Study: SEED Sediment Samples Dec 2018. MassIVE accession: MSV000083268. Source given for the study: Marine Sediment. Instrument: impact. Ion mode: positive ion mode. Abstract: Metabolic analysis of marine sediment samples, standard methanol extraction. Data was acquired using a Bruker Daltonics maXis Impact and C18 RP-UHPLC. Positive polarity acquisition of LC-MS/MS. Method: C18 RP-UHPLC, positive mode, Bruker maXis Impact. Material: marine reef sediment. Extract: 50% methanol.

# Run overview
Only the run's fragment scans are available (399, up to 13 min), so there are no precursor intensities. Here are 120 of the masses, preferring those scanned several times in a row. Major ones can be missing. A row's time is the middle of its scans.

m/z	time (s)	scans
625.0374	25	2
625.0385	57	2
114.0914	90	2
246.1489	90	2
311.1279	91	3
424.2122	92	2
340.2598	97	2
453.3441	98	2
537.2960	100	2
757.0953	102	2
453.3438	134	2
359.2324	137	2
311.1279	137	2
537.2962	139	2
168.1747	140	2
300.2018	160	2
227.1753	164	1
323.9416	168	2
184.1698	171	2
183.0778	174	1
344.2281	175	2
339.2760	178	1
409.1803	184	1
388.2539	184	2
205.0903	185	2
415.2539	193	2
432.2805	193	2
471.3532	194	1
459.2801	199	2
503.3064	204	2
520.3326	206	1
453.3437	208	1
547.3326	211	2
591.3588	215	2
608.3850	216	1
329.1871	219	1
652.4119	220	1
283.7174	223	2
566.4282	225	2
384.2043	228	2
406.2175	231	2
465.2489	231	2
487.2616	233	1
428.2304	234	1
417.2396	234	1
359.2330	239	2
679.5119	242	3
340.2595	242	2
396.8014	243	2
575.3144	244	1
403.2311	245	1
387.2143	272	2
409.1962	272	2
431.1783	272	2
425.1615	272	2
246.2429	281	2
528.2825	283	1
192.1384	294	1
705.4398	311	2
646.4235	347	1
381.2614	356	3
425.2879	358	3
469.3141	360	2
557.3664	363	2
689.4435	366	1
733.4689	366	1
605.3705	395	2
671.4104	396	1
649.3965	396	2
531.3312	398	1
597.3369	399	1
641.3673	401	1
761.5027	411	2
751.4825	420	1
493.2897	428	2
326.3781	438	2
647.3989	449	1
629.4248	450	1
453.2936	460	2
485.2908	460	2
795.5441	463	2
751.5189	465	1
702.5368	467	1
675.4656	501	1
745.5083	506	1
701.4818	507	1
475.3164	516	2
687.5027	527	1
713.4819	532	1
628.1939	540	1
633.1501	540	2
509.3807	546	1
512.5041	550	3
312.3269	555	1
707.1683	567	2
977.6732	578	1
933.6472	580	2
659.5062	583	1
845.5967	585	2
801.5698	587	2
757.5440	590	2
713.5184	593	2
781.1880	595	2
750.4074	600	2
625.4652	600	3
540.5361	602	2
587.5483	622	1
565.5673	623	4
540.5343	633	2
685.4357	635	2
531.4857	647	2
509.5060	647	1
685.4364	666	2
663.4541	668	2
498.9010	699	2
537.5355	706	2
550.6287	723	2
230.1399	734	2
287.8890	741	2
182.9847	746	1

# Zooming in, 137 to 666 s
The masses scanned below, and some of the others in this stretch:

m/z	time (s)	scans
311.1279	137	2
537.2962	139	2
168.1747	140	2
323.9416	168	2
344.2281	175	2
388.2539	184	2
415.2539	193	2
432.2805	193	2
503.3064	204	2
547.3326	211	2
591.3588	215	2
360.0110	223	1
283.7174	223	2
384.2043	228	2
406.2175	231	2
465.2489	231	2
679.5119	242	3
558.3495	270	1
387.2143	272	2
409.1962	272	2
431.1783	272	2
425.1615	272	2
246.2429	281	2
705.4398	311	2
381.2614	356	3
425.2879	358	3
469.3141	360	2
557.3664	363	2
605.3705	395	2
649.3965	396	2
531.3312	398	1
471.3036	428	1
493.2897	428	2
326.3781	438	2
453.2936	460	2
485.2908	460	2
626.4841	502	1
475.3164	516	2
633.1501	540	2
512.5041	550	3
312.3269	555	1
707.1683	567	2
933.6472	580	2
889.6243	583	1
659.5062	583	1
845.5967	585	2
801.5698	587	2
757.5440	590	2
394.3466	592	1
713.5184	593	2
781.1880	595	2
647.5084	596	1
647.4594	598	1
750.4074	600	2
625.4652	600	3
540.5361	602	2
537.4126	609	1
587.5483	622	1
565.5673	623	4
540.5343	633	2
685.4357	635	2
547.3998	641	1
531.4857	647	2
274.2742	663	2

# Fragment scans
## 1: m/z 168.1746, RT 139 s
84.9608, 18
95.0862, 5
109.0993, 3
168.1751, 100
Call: Tentative composition C11H22N+.

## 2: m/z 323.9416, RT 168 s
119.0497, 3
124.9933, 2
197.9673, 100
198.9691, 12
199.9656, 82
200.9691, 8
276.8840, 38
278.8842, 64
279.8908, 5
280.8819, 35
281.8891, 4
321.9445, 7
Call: Likely inorganic or metal-containing ion. Estimated probability 0.80.

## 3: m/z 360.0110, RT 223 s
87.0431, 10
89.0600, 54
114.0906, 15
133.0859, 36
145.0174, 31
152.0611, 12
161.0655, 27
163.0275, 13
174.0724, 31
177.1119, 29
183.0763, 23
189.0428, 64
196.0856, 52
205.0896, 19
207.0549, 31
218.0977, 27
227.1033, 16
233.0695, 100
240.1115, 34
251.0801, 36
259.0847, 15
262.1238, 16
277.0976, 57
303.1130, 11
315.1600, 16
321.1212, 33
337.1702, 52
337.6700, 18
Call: By mass alone: 133.0859 C6H13O3+, 89.0600 C4H9O2+. Commonly read as 133.0859 (polyethylene glycol unit), 89.0600 (polyethylene glycol unit), though other structures fit. No confident formula. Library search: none.

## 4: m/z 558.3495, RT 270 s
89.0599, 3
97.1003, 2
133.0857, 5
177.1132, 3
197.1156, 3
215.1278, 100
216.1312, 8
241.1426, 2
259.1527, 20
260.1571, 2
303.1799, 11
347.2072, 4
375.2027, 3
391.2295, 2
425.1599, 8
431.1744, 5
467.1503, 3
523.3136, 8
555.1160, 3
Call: Ion C25H52NO12+, likely [M+NH4]+ of C25H48O12; structure open. A better scan would help confirm this. Estimated probability 0.87.
Peak assignments: m/z 523.3136 C25H47O11+ (loss of H2O + NH3); m/z 303.1799 C15H27O6+; m/z 215.1278 C11H19O4+; m/z 133.0857 C6H13O3+
Structure candidates for C25H48O12 [M+NH4]+, most likely first: 0.10 O=C(O)CCCCCCCC(=O)OCCOCCOCCOCCOCCOCCOCCOCCO (in silico); 0.07 O=C(CCCCCCCC(=O)OCCOCCOCCOCCO)OCCOCCOCCOCCO (in silico); 0.83 other

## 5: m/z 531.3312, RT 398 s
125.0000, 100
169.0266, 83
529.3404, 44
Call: Tentative composition C24H52O10P+. This ion alone may not settle the call. Estimated probability 0.59.
Peak assignments: m/z 169.0266 C4H10O5P+; m/z 125.0000 C2H6O4P+

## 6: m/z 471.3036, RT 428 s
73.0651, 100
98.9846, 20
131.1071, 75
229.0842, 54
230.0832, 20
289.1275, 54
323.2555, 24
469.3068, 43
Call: By mass alone: 131.1071 C7H15O2+, 73.0651 C4H9O+. No confident formula. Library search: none.

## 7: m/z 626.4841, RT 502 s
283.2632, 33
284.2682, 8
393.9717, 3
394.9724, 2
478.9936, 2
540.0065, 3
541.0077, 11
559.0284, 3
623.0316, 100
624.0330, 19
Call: Ion formula C32H68NO10+; adduct and structure open. Some main peaks are unassigned, so the spectrum may be mixed.

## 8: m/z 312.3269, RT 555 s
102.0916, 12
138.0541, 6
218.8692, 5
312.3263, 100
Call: Ion C20H42NO+, likely [M+H]+ of C20H41NO; structure open. A better scan would help confirm this. Estimated probability 0.79.
Peak assignments: m/z 312.3263 precursor; m/z 102.0916 C5H12NO+

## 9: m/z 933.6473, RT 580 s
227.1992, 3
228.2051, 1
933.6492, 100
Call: Tentative composition C48H94NaO15+. This ion alone may not settle the call.

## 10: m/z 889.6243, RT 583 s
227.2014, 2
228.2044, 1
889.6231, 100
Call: Tentative composition C46H90NaO14+. A better scan would help confirm this. Estimated probability 0.70.
Peak assignments: m/z 889.6231 precursor; m/z 227.2014 C14H27O2+
Structure candidates for C46H90O14 [M+Na]+, most likely first: 0.29 CCCCCCCCCCCC(=O)OCCOCCOCCOCCOCCOCCOCCOCCOCCOCCOCCOC(=O)CCCCCCCCCCC; 0.71 other

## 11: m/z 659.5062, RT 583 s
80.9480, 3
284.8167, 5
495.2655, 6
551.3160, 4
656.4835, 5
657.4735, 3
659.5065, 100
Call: Likely inorganic or metal-containing ion. A better scan would help confirm this. Estimated probability 0.77.

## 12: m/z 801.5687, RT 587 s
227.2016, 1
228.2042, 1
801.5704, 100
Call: Tentatively CCCCCCCCCCCC(=O)OCCOCCOCCOCCOCCOCCOCCOCCOCCOC(=O)CCCCCCCCCCC or a related isomer (C42H82O12, [M+Na]+). This ion alone may not settle the call. Estimated probability 0.53.
Peak assignments: m/z 801.5704 precursor; m/z 227.2016 C14H27O2+

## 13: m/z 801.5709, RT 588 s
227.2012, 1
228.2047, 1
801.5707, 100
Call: Tentatively CCCCCCCCCCCC(=O)OCCOCCOCCOCCOCCOCCOCCOCCOCCOC(=O)CCCCCCCCCCC or a related isomer (C42H82O12, [M+Na]+). This ion alone may not settle the call. Estimated probability 0.54.
Peak assignments: m/z 801.5707 precursor; m/z 227.2012 C14H27O2+

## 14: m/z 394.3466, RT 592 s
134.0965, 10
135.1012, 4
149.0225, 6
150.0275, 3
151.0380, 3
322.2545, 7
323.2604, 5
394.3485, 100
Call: Tentatively DODPA, CC(C)(C)CC(C)(C)c1ccc(Nc2ccc(C(C)(C)CC(C)(C)C)cc2)cc1 (C28H43N, [M+H]+). Estimated probability 0.67.
Peak assignments: m/z 394.3485 precursor; m/z 323.2604 C23H33N+•; m/z 322.2545 C23H32N+ (loss of C5H12); m/z 134.0965 C9H12N+
Structure candidates for C28H43N [M+H]+, most likely first: 0.67 DODPA, CC(C)(C)CC(C)(C)c1ccc(Nc2ccc(C(C)(C)CC(C)(C)C)cc2)cc1; 0.12 CCCCCC(C)(C)c1ccc(Nc2ccc(C(C)(C)CCCCC)cc2)cc1; 0.04 CCC(C)(C)C(C)(C)c1ccc(Nc2ccc(C(C)(C)C(C)(C)CC)cc2)cc1; 0.17 other

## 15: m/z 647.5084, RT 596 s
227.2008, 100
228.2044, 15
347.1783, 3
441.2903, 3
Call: Ion C36H71O9+, likely [M+H]+ of C36H70O9; structure open. Estimated probability 0.75.
Peak assignments: m/z 227.2008 C14H27O2+
Structure candidates, most likely first: 0.25 CCCCCCCCCCCC(=O)OCCOCCOCCOCCOCCOCCOC(=O)CCCCCCCCCCC as [M+H]+; 0.05 CCCCCCCCCCCC(=O)OCCOCCOCCOCCOCCOCCOCCOCCOCCCCCCCC as [M+H-H2O]+; 0.70 other

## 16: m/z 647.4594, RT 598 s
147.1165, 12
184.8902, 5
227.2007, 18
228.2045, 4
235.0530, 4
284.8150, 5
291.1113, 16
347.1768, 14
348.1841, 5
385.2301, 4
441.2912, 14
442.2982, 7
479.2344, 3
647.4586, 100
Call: Ion C42H64O3P+, likely [M+H]+ of C42H63O3P; structure open.

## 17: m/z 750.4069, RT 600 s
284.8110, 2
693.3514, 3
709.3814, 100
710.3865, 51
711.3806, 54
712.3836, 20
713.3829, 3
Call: Ranked ion formulas (unconfirmed): C39H60NO13+, score 0.36. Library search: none.

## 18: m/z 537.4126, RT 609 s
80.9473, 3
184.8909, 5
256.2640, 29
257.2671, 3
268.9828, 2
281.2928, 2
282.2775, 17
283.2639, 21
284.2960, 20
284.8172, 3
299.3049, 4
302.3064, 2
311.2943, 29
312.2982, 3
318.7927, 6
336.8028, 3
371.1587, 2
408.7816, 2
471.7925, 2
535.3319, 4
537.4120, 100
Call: No confident formula. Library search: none.

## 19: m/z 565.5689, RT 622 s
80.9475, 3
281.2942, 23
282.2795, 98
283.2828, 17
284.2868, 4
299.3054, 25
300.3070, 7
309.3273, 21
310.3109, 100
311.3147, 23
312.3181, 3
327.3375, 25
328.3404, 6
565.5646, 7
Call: [M+H]+ of C36H72N2O2; probably N-[2-(hexadecanoylamino)ethyl]octadecanamide, CCCCCCCCCCCCCCCCCC(=O)NCCNC(=O)CCCCCCCCCCCCCCC or a near isomer. Estimated probability 0.73. Class: Fatty Acyls.
Peak assignments: m/z 565.5646 precursor; m/z 327.3375 C20H43N2O+; m/z 310.3109 C20H40NO+; m/z 309.3273 C20H41N2+; m/z 299.3054 C18H39N2O+; m/z 282.2795 C18H36NO+

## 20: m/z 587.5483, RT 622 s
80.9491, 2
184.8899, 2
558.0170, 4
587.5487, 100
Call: Comes out with scan 19, and together they fit one molecule, C36H72N2O2, as [M+H]+ there and [M+Na]+ here. From this scan alone: Likely inorganic or metal-containing ion. A better scan would help confirm this. Estimated probability 0.78.

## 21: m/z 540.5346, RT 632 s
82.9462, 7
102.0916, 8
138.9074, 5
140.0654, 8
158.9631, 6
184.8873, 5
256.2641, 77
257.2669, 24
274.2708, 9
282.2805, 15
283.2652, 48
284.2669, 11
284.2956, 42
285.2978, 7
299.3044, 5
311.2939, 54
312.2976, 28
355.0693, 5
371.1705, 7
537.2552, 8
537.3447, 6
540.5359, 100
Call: Ion formula C34H70NO3+; adduct and structure open. A better scan would help confirm this. Estimated probability 0.97.
Peak assignments: m/z 540.5359 precursor; m/z 311.2939 C20H39O2+; m/z 284.2956 C18H38NO+; m/z 282.2805 C18H36NO+; m/z 256.2641 C16H34NO+; m/z 102.0916 C5H12NO+

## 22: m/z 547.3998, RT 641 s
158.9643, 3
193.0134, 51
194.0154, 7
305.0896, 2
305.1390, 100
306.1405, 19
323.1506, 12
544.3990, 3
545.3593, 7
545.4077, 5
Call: Ion C33H55O6+, likely [M+H]+ of C33H54O6; structure open. Estimated probability 0.99.
Peak assignments: m/z 305.1390 C17H21O5+; m/z 193.0134 C9H5O5+
Structure candidates for C33H54O6 [M+H]+, most likely first: 0.27 Tris(2-ethylhexyl)trimellitate, CCCCC(CC)COC(=O)c1ccc(C(=O)OCC(CC)CCCC)c(C(=O)OCC(CC)CCCC)c1; 0.19 trioctyl benzene-1,2,4-tricarboxylate, CCCCCCCCOC(=O)c1ccc(C(=O)OCCCCCCCC)c(C(=O)OCCCCCCCC)c1; 0.05 tris(6-methylheptyl) benzene-1,2,4-tricarboxylate, CC(C)CCCCCOC(=O)c1ccc(C(=O)OCCCCCC(C)C)c(C(=O)OCCCCCC(C)C)c1; 0.04 trioctan-2-yl benzene-1,2,4-tricarboxylate, CCCCCCC(C)OC(=O)c1ccc(C(=O)OC(C)CCCCCC)c(C(=O)OC(C)CCCCCC)c1; 0.45 other

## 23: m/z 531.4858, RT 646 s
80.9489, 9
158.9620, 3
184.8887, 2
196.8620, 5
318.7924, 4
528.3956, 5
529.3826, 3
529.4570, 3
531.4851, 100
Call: Ion formula C32H64N2NaO2+; adduct and structure open. This ion alone may not settle the call.

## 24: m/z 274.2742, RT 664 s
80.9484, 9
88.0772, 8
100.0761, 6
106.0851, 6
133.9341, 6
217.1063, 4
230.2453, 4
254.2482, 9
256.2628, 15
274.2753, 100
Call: Ion formula C16H36NO2+; adduct and structure open.

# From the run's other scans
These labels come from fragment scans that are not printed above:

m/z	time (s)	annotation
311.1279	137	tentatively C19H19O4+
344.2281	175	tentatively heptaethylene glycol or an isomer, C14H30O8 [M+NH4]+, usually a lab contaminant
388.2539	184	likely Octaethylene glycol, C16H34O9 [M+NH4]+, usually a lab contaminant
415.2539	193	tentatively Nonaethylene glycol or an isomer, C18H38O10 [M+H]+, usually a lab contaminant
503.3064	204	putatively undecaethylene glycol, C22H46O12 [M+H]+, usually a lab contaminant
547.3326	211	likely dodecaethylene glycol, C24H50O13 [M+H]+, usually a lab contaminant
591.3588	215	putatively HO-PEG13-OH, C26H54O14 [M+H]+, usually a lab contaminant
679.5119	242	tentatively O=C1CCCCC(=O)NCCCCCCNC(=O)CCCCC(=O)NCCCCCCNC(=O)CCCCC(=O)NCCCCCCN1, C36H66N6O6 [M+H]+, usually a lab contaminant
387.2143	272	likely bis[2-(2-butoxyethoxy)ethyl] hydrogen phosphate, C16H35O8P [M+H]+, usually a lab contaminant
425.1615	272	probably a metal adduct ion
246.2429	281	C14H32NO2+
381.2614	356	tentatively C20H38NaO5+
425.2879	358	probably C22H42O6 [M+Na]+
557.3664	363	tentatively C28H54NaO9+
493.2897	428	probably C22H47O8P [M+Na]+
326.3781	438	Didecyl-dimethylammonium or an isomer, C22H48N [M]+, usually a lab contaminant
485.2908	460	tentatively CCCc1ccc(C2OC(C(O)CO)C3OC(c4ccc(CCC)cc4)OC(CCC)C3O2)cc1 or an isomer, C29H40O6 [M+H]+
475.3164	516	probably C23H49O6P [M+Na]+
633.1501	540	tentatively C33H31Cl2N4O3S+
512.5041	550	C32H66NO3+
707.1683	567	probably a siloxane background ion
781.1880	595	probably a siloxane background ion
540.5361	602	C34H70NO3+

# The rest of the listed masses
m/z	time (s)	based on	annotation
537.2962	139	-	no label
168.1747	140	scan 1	tentatively C11H22N+
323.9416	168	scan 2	probably an inorganic or metal-containing ion
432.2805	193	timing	probably [M+NH4]+ of the molecule that gives 415.2539 (tentatively Nonaethylene glycol or an isomer), usually a lab contaminant
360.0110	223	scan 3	no label
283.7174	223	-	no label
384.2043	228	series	probably an ethoxylated polymer, one of a series with steps of C2H4O
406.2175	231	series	probably an ethoxylated polymer, one of a series with steps of C2H4O
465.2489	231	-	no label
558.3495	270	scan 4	probably C25H48O12 [M+NH4]+
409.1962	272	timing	probably [M+Na]+ of the molecule that gives 387.2143 (C16H35O8P), usually a lab contaminant
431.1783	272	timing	probably [M+2Na-H]+ of the molecule that gives 387.2143 (C16H35O8P), usually a lab contaminant
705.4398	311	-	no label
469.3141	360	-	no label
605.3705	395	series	probably an ethoxylated polymer, one of a series with steps of C2H4O
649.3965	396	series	probably an ethoxylated polymer, one of a series with steps of C2H4O
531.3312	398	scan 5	tentatively C24H52O10P+
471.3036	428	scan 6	no label
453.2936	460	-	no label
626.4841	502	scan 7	probably C32H68NO10+ (the spectrum may be mixed)
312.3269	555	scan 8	probably C20H41NO [M+H]+
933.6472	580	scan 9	tentatively C48H94NaO15+
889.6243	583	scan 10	tentatively C46H90NaO14+
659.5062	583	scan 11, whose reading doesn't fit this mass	no label
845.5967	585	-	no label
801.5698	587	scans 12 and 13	tentatively CCCCCCCCCCCC(=O)OCCOCCOCCOCCOCCOCCOCCOCCOCCOC(=O)CCCCCCCCCCC or an isomer, C42H82O12 [M+Na]+, usually a lab contaminant
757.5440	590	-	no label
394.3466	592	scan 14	tentatively DODPA, C28H43N [M+H]+, usually a lab contaminant
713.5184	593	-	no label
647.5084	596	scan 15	probably C36H70O9 [M+H]+
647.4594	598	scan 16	probably C42H63O3P [M+H]+
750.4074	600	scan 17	no label
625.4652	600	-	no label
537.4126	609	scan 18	no label
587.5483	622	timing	probably [M+Na]+ of the molecule that gives 565.5673 (likely N-[2-(hexadecanoylamino)ethyl]octadecanamide or an isomer), usually a lab contaminant
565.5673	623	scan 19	likely N-[2-(hexadecanoylamino)ethyl]octadecanamide or an isomer, C36H72N2O2 [M+H]+, usually a lab contaminant
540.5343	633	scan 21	probably C34H70NO3+
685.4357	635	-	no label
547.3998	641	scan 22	probably C33H54O6 [M+H]+
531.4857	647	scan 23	probably C32H64N2NaO2+
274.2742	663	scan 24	probably C16H36NO2+

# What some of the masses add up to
- At 193 s, 2 masses probably come from one molecule, tentatively Nonaethylene glycol or an isomer (C18H38O10), usually a lab contaminant: 415.2539 [M+H]+ and 432.2805 [M+NH4]+.
- At 272 s, 3 masses probably come from one molecule, likely bis[2-(2-butoxyethoxy)ethyl] hydrogen phosphate (C16H35O8P), usually a lab contaminant: 387.2143 [M+H]+, 409.1962 [M+Na]+ and 431.1783 [M+2Na-H]+.
- At 623 s, 2 masses probably come from one molecule, likely N-[2-(hexadecanoylamino)ethyl]octadecanamide or an isomer (C36H72N2O2), usually a lab contaminant: 565.5673 [M+H]+ and 587.5483 [M+Na]+.